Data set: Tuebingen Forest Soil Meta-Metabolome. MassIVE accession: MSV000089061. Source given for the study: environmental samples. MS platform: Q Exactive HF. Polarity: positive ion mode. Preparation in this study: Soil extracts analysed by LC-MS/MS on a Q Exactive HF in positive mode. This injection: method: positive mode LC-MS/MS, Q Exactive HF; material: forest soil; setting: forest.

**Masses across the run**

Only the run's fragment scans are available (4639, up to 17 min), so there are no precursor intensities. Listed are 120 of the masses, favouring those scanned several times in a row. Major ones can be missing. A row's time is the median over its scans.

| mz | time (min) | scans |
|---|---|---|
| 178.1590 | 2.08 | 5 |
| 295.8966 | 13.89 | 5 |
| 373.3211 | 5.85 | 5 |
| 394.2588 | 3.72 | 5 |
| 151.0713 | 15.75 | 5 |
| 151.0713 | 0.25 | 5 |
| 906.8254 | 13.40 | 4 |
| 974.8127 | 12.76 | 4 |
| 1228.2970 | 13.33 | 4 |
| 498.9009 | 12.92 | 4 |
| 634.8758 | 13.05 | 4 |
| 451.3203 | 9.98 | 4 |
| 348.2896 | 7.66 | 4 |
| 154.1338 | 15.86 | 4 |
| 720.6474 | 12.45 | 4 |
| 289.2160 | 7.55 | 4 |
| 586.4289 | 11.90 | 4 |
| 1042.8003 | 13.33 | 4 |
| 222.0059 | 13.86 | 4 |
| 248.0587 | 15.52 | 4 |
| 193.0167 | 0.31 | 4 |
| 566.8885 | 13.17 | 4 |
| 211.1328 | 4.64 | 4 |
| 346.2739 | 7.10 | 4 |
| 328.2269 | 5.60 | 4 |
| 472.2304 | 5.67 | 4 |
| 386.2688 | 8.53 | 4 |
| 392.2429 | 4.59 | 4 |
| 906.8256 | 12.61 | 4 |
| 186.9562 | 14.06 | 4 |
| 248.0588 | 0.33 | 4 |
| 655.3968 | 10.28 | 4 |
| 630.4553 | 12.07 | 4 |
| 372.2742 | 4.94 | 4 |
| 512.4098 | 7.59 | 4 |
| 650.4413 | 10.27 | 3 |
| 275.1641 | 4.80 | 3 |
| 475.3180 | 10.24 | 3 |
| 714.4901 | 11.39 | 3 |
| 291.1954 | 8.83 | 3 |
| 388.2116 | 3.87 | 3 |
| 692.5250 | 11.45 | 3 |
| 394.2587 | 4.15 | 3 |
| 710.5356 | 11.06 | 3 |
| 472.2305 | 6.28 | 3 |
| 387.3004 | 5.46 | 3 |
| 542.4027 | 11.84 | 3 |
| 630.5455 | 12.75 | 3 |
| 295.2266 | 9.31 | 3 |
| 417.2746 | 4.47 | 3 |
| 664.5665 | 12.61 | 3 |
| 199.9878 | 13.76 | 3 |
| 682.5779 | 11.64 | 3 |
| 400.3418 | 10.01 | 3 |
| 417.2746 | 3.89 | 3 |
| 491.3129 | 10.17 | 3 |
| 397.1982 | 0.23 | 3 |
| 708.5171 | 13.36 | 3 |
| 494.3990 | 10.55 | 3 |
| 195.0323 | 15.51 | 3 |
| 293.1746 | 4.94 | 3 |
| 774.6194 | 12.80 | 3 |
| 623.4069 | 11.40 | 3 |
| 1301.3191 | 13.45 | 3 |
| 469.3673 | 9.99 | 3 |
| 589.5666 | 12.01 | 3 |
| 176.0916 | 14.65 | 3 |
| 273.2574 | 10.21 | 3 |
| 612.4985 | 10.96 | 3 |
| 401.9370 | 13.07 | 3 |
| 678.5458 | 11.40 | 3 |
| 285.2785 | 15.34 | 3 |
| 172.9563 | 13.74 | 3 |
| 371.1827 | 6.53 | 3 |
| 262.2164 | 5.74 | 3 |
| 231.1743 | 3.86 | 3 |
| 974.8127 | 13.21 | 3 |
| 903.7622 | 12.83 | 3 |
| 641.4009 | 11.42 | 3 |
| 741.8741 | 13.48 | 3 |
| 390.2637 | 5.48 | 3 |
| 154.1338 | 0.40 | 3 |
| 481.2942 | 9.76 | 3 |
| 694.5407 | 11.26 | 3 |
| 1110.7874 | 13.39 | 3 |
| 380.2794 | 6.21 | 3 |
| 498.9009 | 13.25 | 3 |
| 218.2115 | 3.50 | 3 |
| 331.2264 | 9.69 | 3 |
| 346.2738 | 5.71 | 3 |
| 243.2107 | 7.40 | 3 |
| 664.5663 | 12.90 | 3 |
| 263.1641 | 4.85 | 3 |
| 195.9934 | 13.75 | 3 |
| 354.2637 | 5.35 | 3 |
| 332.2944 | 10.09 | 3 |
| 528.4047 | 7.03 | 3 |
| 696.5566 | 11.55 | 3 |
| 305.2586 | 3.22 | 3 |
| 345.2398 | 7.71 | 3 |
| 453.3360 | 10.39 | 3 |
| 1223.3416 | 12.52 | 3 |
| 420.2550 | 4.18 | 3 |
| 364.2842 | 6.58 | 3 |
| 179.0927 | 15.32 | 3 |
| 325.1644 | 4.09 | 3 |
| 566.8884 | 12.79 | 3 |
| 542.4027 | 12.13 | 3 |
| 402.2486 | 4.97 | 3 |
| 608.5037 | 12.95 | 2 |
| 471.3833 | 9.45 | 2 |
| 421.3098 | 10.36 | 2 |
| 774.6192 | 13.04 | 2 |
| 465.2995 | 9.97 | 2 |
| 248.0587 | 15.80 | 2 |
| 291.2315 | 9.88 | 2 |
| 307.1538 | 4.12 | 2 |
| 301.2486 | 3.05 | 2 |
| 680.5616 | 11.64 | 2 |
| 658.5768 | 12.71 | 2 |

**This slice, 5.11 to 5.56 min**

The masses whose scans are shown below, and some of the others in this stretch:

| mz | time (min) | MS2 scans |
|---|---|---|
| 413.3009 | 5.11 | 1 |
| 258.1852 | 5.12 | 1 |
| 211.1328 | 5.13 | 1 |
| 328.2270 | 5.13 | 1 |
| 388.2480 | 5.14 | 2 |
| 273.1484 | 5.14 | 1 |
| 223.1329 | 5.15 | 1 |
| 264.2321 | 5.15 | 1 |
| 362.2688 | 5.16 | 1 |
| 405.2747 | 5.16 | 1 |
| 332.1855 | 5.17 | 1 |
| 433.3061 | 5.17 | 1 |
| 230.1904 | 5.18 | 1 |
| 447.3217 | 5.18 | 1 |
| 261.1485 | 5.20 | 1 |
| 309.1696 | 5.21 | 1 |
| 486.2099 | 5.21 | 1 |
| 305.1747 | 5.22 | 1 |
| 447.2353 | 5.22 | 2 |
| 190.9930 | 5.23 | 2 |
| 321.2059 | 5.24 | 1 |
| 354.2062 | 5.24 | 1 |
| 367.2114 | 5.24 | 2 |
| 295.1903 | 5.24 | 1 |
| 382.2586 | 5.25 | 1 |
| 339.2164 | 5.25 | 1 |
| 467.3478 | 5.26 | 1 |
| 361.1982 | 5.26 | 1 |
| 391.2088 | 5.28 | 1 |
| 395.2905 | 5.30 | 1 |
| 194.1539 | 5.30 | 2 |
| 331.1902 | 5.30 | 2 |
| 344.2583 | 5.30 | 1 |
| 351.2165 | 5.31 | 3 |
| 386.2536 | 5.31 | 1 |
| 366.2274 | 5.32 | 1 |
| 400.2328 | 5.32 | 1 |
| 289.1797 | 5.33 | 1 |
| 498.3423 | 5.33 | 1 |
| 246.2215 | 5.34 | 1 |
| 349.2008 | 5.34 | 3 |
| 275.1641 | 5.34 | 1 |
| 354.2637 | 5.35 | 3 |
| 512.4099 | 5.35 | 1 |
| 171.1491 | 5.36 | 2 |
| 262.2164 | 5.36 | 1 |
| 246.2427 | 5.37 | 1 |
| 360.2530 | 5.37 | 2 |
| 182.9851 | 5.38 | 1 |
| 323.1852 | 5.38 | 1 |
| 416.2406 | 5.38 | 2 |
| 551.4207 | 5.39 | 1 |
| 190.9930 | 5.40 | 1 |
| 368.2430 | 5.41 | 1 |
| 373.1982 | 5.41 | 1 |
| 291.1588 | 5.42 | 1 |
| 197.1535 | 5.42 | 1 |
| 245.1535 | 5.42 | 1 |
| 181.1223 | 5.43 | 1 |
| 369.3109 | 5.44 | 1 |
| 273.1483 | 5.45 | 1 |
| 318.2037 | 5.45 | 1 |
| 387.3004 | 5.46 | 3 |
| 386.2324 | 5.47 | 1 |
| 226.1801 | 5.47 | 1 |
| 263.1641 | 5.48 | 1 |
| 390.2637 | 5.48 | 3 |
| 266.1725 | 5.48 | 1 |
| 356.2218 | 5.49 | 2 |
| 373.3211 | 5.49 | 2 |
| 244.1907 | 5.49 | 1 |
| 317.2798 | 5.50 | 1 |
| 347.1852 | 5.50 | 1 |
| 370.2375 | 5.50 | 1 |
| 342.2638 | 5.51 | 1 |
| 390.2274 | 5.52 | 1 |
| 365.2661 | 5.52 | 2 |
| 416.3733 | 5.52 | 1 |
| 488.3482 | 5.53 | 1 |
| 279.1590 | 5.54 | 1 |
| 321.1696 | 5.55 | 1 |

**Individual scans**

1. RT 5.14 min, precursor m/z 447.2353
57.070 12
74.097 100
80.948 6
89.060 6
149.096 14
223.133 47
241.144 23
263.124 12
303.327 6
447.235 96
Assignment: Small ions: 89.060 C4H9O2+, 74.097 C4H12N+.

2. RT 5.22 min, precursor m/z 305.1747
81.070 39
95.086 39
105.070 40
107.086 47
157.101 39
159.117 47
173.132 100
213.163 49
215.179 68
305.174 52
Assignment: Ion formula C18H25O4+; adduct and structure open.
Peak formulas, by exact mass:
  305.174: precursor
  215.179: C16H23+
  213.163: C16H21+
  157.101: C12H13+
  107.086: C8H11+
  105.070: C8H9+
  95.086: C7H11+
  81.070: C6H9+

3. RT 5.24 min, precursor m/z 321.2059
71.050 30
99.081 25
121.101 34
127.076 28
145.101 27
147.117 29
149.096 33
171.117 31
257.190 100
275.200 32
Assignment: Ion C19H29O4+, likely [M+H]+ of C19H28O4; structure open.
Peak formulas, by exact mass:
  257.190: C18H25O+
  171.117: C13H15+
  149.096: C10H13O+
  127.076: C7H11O2+
  99.081: C6H11O+
  71.050: C4H7O+

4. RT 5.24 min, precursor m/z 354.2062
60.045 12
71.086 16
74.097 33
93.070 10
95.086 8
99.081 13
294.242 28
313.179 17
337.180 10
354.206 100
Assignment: Tentative composition C22H28NO3+. This scan alone may not settle the call.
Peak formulas, by exact mass:
  354.206: precursor
  337.180: C22H25O3+
  99.081: C6H11O+
  95.086: C7H11+
  93.070: C7H9+
  74.097: C4H12N+
  71.086: C5H11+
  60.045: C2H6NO+

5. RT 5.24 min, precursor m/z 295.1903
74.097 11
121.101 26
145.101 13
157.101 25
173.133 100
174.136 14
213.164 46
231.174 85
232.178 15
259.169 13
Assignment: Ion C17H27O4+, likely [M+H]+ of C17H26O4; structure open.
Peak formulas, by exact mass:
  259.169: C17H23O2+
  231.174: C16H23O+
  213.164: C16H21+
  157.101: C12H13+

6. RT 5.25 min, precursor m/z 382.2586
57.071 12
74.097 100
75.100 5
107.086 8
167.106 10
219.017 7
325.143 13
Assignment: Ion formula C21H36NO5+; adduct and structure open.
Peak formulas, by exact mass:
  167.106: C10H15O2+
  107.086: C8H11+
  57.071: C4H9+

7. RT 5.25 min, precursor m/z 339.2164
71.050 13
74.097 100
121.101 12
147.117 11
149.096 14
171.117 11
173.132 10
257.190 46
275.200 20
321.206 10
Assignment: Ion C19H31O5+, likely [M+H]+ of C19H30O5; structure open.

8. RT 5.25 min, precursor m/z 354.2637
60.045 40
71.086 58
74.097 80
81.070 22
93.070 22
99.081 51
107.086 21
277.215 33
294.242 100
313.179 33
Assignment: Ion C20H36NO4+, likely [M+H]+ of C20H35NO4; structure open.
Peak formulas, by exact mass:
  294.242: C18H32NO2+
  107.086: C8H11+
  99.081: C6H11O+
  93.070: C7H9+
  81.070: C6H9+
  74.097: C4H12N+
  71.086: C5H11+
  60.045: C2H6NO+

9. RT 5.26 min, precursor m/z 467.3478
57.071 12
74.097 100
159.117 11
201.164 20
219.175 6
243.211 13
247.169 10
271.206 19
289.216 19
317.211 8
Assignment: Tentative composition C26H47N2O5+. This ion alone may not settle the call.
Peak formulas, by exact mass:
  289.216: C19H29O2+
  247.169: C16H23O2+
  243.211: C18H27+
  219.175: C15H23O+
  201.164: C15H21+
  74.097: C4H12N+
  57.071: C4H9+

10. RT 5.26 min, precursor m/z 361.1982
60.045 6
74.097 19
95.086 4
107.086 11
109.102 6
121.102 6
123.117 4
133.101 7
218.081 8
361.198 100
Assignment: Comes out with scan 7, and the two masses fit one molecule, C19H30O5, as [M+H]+ there and [M+Na]+ here. The ion is then C19H30NaO5+.
Peak formulas, by exact mass:
  361.198: precursor
  109.102: C8H13+
  107.086: C8H11+
  95.086: C7H11+

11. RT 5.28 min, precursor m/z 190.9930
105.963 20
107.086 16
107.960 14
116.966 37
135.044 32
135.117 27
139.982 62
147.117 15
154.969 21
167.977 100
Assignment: Reads as inorganic or metal-containing ion.

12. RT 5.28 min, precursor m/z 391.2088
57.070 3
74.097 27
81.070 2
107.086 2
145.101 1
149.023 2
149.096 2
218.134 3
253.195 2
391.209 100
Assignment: Ion C20H32NaO6+, likely [M+Na]+ of C20H32O6; structure open.

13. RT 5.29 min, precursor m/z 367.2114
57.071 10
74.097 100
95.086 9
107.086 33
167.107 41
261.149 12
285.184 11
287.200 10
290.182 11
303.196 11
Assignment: Ion C20H31O6+, likely [M+H]+ of C20H30O6; structure open.

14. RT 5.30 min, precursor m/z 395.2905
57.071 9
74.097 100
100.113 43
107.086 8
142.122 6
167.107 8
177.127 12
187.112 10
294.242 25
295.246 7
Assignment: Tentative composition C22H39N2O4+.
Peak formulas, by exact mass:
  187.112: C13H15O+
  177.127: C12H17O+
  167.107: C10H15O2+
  142.122: C8H16NO+
  107.086: C8H11+
  100.113: C6H14N+
  74.097: C4H12N+
  57.071: C4H9+

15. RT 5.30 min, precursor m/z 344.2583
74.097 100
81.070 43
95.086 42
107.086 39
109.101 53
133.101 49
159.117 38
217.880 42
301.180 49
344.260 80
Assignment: Tentative composition C22H34NO2+.
Peak formulas, by exact mass:
  344.260: precursor
  109.101: C8H13+
  107.086: C8H11+
  95.086: C7H11+
  81.070: C6H9+
  74.097: C4H12N+

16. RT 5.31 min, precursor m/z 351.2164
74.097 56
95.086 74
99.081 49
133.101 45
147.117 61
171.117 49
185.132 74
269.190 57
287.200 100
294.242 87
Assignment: Ion C20H31O5+, likely [M+H]+ of C20H30O5; structure open.
Peak formulas, by exact mass:
  287.200: C19H27O2+
  269.190: C19H25O+
  185.132: C14H17+
  171.117: C13H15+
  99.081: C6H11O+
  95.086: C7H11+
Possible structures for C20H30O5 [M+H]+ (probability):
  CC1C2=CC(=O)OC2(O)CC2C1C(O)CC1C(C)(CO)CCCC21C, p=0.29
  CC(C)C12CCC3(OO1)C(=CCC1C(C)(C(=O)O)CCCC13C)C2O, p=0.04
  Oryzalic acid B, C=C1C2CCC3C(C)(CC(=O)O)C(C(C)(C)C(=O)O)CCC3(C2)C1O, p=0.03
  something else, p=0.64

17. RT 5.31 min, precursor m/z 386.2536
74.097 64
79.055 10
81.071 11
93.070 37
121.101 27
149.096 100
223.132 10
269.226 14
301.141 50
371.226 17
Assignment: Elutes with scan 12, and together they fit one molecule, C20H32O6, as [M+Na]+ there and [M+NH4]+ here. So this ion is probably C20H36NO6+.
Peak formulas, by exact mass:
  149.096: C10H13O+
  93.070: C7H9+
  81.071: C6H9+
  79.055: C6H7+

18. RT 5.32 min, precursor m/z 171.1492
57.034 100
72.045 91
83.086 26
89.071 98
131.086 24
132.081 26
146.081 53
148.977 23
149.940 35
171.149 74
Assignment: Ion C9H19N2O+, likely [M+H]+ of C9H18N2O; structure open.
Peak formulas, by exact mass:
  171.149: precursor
  89.071: C3H9N2O+
  83.086: C6H11+
  72.045: C3H6NO+
  57.034: C3H5O+

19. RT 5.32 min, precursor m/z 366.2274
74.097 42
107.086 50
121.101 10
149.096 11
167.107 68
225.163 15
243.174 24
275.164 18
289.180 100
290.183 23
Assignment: Ion formula C20H32NO5+; adduct and structure open.
Peak formulas, by exact mass:
  289.180: C18H25O3+
  275.164: C17H23O3+
  243.174: C17H23O+
  225.163: C17H21+
  167.107: C10H15O2+
  149.096: C10H13O+
  107.086: C8H11+

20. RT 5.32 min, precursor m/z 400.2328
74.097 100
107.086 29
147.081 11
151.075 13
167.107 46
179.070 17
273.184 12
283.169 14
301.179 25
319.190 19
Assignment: Tentative composition C20H34NO7+.
Peak formulas, by exact mass:
  319.190: C19H27O4+
  301.179: C19H25O3+
  283.169: C19H23O2+
  273.184: C18H25O2+
  179.070: C10H11O3+
  167.107: C10H15O2+
  151.075: C9H11O2+
  147.081: C10H11O+
  107.086: C8H11+
  74.097: C4H12N+

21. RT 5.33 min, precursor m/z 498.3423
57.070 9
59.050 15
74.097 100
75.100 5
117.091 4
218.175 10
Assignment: Tentative composition C27H48NO7+.
Peak formulas, by exact mass:
  218.175: C11H24NO3+
  117.091: C6H13O2+
  74.097: C4H12N+
  59.050: C3H7O+
  57.070: C4H9+

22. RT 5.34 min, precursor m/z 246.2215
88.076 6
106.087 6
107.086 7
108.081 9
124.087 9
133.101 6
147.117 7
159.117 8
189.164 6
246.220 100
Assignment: Small ions: 108.081 C7H10N+, 107.086 C8H11+.

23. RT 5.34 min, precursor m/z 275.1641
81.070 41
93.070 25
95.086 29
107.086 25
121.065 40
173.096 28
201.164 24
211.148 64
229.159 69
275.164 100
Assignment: Level 3: related to the [M+H-H2O]+ ion of 7-hydroxy-1,4a-dimethyl-9-oxo-7-propan-2-yl-2,3,4,4b,5,6,10,10a-octahydrophenanthrene-1-carboxylic acid, CC(C)C1(O)C=C2C(=O)CC3C(C)(C(=O)O)CCCC3(C)C2CC1, with -C3H6 (-42.0470 Da). That gives C17H23O3+. The formula is firmer than the structure.
Peak formulas, by exact mass:
  275.164: precursor
  229.159: C16H21O+
  211.148: C16H19+
  201.164: C15H21+
  173.096: C12H13O+
  121.065: C8H9O+
  107.086: C8H11+
  95.086: C7H11+
  93.070: C7H9+
  81.070: C6H9+

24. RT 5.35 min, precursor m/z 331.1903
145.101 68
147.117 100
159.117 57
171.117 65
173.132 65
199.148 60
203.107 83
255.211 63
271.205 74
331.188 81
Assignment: Neutral losses: C5H8O4 to 199.148. Small ions: 171.117 C13H15+.

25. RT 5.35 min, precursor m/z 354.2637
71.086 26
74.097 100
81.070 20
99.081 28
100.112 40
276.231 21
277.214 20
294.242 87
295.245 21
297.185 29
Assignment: Ion C20H36NO4+, likely [M+H]+ of C20H35NO4; structure open.
Peak formulas, by exact mass:
  100.112: C6H14N+
  99.081: C6H11O+
  81.070: C6H9+
  74.097: C4H12N+
  71.086: C5H11+

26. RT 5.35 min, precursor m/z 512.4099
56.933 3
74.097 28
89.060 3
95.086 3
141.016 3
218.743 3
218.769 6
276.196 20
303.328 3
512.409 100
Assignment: Ranked ion formulas (unconfirmed): C33H54NO3+ 0.73. The first would be C33H53NO3 as [M+H]+. Assuming C33H54NO3+: assigned ions: 276.196 C17H26NO2+, 95.086 C7H11+, 74.097 C4H12N+.

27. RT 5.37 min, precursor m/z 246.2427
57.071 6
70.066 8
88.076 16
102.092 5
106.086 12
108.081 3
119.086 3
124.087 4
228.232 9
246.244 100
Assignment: Ion formula C14H32NO2+; adduct and structure open.
Peak formulas, by exact mass:
  246.244: precursor
  228.232: C14H30NO+
  57.071: C4H9+

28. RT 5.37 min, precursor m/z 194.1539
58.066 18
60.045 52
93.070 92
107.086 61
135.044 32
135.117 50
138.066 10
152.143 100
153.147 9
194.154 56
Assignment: Ion C12H20NO+, likely [M+H]+ of C12H19NO; structure open.
Peak formulas, by exact mass:
  194.154: precursor
  152.143: C10H18N+
  107.086: C8H11+
  93.070: C7H9+
  60.045: C2H6NO+
  58.066: C3H8N+

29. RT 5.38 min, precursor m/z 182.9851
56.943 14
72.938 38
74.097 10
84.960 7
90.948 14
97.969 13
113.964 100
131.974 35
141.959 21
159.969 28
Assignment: Reads as inorganic or metal-containing ion.

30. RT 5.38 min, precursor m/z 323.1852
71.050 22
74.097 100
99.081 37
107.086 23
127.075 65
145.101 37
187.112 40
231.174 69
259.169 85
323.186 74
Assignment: Ion C18H27O5+, likely [M+H]+ of C18H26O5; structure open.
Peak formulas, by exact mass:
  323.186: precursor
  259.169: C17H23O2+
  231.174: C16H23O+
  187.112: C13H15O+
  127.075: C7H11O2+
  107.086: C8H11+
  99.081: C6H11O+
  71.050: C4H7O+

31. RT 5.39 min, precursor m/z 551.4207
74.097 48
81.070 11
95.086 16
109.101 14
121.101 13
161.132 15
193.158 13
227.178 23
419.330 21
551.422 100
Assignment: Ion C35H55N2O3+, likely [M+H]+ of C35H54N2O3; structure open. This scan alone may not settle the call.
Peak formulas, by exact mass:
  551.422: precursor
  193.158: C13H21O+
  161.132: C12H17+
  109.101: C8H13+
  95.086: C7H11+
  81.070: C6H9+
  74.097: C4H12N+

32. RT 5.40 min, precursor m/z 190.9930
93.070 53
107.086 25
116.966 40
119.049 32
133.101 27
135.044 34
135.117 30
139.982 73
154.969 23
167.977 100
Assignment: Reads as inorganic or metal-containing ion. This scan alone may not settle the call.

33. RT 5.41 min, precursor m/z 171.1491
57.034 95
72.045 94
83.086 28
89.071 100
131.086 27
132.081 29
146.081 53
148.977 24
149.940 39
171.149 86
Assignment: Ion C9H19N2O+, likely [M+H]+ of C9H18N2O; structure open.
Peak formulas, by exact mass:
  171.149: precursor
  89.071: C3H9N2O+
  83.086: C6H11+
  72.045: C3H6NO+
  57.034: C3H5O+

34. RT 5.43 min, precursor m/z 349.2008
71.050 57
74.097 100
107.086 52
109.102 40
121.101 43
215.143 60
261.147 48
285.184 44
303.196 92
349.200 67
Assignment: Ion C20H29O5+, likely [M+H]+ of C20H28O5; structure open.
Peak formulas, by exact mass:
  349.200: precursor
  303.196: C19H27O3+
  215.143: C15H19O+
  109.102: C8H13+
  107.086: C8H11+
  71.050: C4H7O+

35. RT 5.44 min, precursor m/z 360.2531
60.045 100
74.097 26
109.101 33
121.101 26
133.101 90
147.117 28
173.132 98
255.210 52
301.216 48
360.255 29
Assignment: Ion C22H34NO3+, likely [M+H]+ of C22H33NO3; structure open.
Peak formulas, by exact mass:
  360.255: precursor
  255.210: C19H27+
  109.101: C8H13+
  74.097: C4H12N+
  60.045: C2H6NO+

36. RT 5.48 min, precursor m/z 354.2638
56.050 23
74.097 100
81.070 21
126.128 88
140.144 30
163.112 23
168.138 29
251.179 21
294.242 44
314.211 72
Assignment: Ion C20H36NO4+, likely [M+H]+ of C20H35NO4; structure open.
Peak formulas, by exact mass:
  294.242: C18H32NO2+
  251.179: C19H23+
  168.138: C10H18NO+
  163.112: C11H15O+
  140.144: C9H18N+
  126.128: C8H16N+
  81.070: C6H9+
  74.097: C4H12N+
  56.050: C3H6N+

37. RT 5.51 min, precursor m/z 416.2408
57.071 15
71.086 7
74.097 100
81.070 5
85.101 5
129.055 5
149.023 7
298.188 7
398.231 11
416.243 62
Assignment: Tentative composition C22H35NNaO5+. This ion alone may not settle the call.
Peak formulas, by exact mass:
  416.243: precursor
  398.231: C22H33NNaO4+
  149.023: C8H5O3+
  129.055: C6H9O3+
  85.101: C6H13+
  81.070: C6H9+
  74.097: C4H12N+
  71.086: C5H11+
  57.071: C4H9+

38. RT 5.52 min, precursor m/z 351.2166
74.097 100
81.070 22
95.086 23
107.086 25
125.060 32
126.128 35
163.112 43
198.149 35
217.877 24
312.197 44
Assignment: Ion C20H31O5+, likely [M+H]+ of C20H30O5; structure open.
Peak formulas, by exact mass:
  163.112: C11H15O+
  125.060: C7H9O2+
  107.086: C8H11+
  95.086: C7H11+
  81.070: C6H9+
Possible structures for C20H30O5 [M+H]+ (probability):
  CC1C2=CC(=O)OC2(O)CC2C1C(O)CC1C(C)(CO)CCCC21C, p=0.43
  something else, p=0.57

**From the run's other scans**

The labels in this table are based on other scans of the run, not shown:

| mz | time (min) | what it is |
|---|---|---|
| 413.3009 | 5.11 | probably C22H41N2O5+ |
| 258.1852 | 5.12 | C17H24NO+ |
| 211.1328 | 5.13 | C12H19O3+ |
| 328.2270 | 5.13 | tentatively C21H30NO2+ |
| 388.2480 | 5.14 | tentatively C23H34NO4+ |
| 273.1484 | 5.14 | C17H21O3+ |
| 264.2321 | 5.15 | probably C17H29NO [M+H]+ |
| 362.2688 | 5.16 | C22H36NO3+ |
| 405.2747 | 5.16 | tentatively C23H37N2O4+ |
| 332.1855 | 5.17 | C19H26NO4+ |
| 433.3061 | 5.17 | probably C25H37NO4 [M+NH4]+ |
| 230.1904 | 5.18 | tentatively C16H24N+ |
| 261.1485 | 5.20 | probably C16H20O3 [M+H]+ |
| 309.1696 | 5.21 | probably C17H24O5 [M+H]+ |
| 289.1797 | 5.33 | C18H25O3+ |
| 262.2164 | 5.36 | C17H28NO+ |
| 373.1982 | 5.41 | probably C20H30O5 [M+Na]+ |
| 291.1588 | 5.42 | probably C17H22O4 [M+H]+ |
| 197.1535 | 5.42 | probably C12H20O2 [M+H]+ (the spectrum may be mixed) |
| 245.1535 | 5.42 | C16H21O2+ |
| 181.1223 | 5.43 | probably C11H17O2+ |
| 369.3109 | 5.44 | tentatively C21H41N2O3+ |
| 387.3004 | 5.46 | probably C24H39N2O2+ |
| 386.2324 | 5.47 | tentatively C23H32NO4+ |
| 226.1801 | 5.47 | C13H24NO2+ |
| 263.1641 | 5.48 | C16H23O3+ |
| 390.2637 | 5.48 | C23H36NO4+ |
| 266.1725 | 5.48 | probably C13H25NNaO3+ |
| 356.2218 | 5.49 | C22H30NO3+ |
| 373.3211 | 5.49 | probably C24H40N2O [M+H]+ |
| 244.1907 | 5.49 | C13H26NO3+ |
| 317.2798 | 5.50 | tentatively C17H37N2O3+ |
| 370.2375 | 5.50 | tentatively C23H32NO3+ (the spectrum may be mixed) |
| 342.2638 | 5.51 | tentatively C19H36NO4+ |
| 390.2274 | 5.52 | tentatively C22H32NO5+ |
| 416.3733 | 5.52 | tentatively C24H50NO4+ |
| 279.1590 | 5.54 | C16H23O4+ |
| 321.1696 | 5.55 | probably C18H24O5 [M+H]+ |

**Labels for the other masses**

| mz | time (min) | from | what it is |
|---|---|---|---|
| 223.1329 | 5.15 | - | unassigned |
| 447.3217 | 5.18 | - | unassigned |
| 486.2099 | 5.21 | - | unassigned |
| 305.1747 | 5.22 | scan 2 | C18H25O4+ |
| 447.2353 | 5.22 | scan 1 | unassigned |
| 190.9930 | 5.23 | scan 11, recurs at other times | probably an inorganic or metal-containing ion (perhaps background, or a peak's tail) |
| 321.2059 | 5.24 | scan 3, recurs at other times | probably C19H28O4 [M+H]+ (perhaps background, or a peak's tail) |
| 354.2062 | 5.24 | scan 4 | tentatively C22H28NO3+ |
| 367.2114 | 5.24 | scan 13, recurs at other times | probably C20H30O6 [M+H]+ (perhaps background, or a peak's tail) |
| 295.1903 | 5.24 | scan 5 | probably C17H26O4 [M+H]+ |
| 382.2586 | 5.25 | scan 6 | C21H36NO5+ |
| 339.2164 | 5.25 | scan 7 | probably C19H30O5 [M+H]+ |
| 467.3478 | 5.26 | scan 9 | tentatively C26H47N2O5+ |
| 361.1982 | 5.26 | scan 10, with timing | probably [M+Na]+ of the molecule that gives 339.2164 (C19H30O5) |
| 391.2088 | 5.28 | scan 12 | probably C20H32O6 [M+Na]+ |
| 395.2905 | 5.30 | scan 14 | tentatively C22H39N2O4+ |
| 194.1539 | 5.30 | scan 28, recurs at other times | probably C12H19NO [M+H]+ (perhaps background, or a peak's tail) |
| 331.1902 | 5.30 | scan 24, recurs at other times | unassigned (perhaps background, or a peak's tail) |
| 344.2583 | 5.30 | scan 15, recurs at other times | tentatively C22H34NO2+ (perhaps background, or a peak's tail) |
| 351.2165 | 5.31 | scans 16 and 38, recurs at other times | probably C20H30O5 [M+H]+ (perhaps background, or a peak's tail) |
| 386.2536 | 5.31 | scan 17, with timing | probably [M+NH4]+ of the molecule that gives 391.2088 (C20H32O6) |
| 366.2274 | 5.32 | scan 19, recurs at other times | C20H32NO5+ (perhaps background, or a peak's tail) |
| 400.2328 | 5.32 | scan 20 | tentatively C20H34NO7+ |
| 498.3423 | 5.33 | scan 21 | tentatively C27H48NO7+ |
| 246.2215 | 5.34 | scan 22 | unassigned |
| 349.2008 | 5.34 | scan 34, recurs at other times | probably C20H28O5 [M+H]+ (perhaps background, or a peak's tail) |
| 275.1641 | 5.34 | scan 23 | C17H23O3+ |
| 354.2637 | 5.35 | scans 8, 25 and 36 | probably C20H35NO4 [M+H]+ |
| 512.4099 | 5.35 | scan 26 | unassigned |
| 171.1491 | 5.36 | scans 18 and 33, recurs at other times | probably C9H18N2O [M+H]+ (perhaps background, or a peak's tail) |
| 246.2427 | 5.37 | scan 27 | C14H32NO2+ |
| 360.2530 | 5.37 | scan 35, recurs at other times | probably C22H33NO3 [M+H]+ (perhaps background, or a peak's tail) |
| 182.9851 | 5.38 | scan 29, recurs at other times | probably an inorganic or metal-containing ion (perhaps background, or a peak's tail) |
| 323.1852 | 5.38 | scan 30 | probably C18H26O5 [M+H]+ |
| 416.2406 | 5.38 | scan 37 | tentatively C22H35NNaO5+ |
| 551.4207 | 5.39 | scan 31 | probably C35H54N2O3 [M+H]+ |
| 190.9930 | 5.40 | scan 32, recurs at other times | probably an inorganic or metal-containing ion (perhaps background, or a peak's tail) |
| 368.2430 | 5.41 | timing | probably [M+NH4]+ of the molecule that gives 373.1982 (C20H30O5) |
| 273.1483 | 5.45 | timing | probably [M+H-H2O]+ of the molecule that gives 291.1588 (C17H22O4) |
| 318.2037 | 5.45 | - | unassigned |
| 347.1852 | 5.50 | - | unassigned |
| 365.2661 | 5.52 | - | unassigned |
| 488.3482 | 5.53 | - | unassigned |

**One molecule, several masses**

- At 5.25 min, 2 masses probably come from one molecule, C19H30O5: 339.2164 [M+H]+ and 361.1982 [M+Na]+.
- At 5.28 min, 2 masses probably come from one molecule, C20H32O6: 391.2088 [M+Na]+ and 386.2536 [M+NH4]+.
- At 5.41 min, 2 masses probably come from one molecule, C20H30O5: 373.1982 [M+Na]+ and 368.2430 [M+NH4]+.
- At 5.42 min, 2 masses probably come from one molecule, C17H22O4: 291.1588 [M+H]+ and 273.1483 [M+H-H2O]+.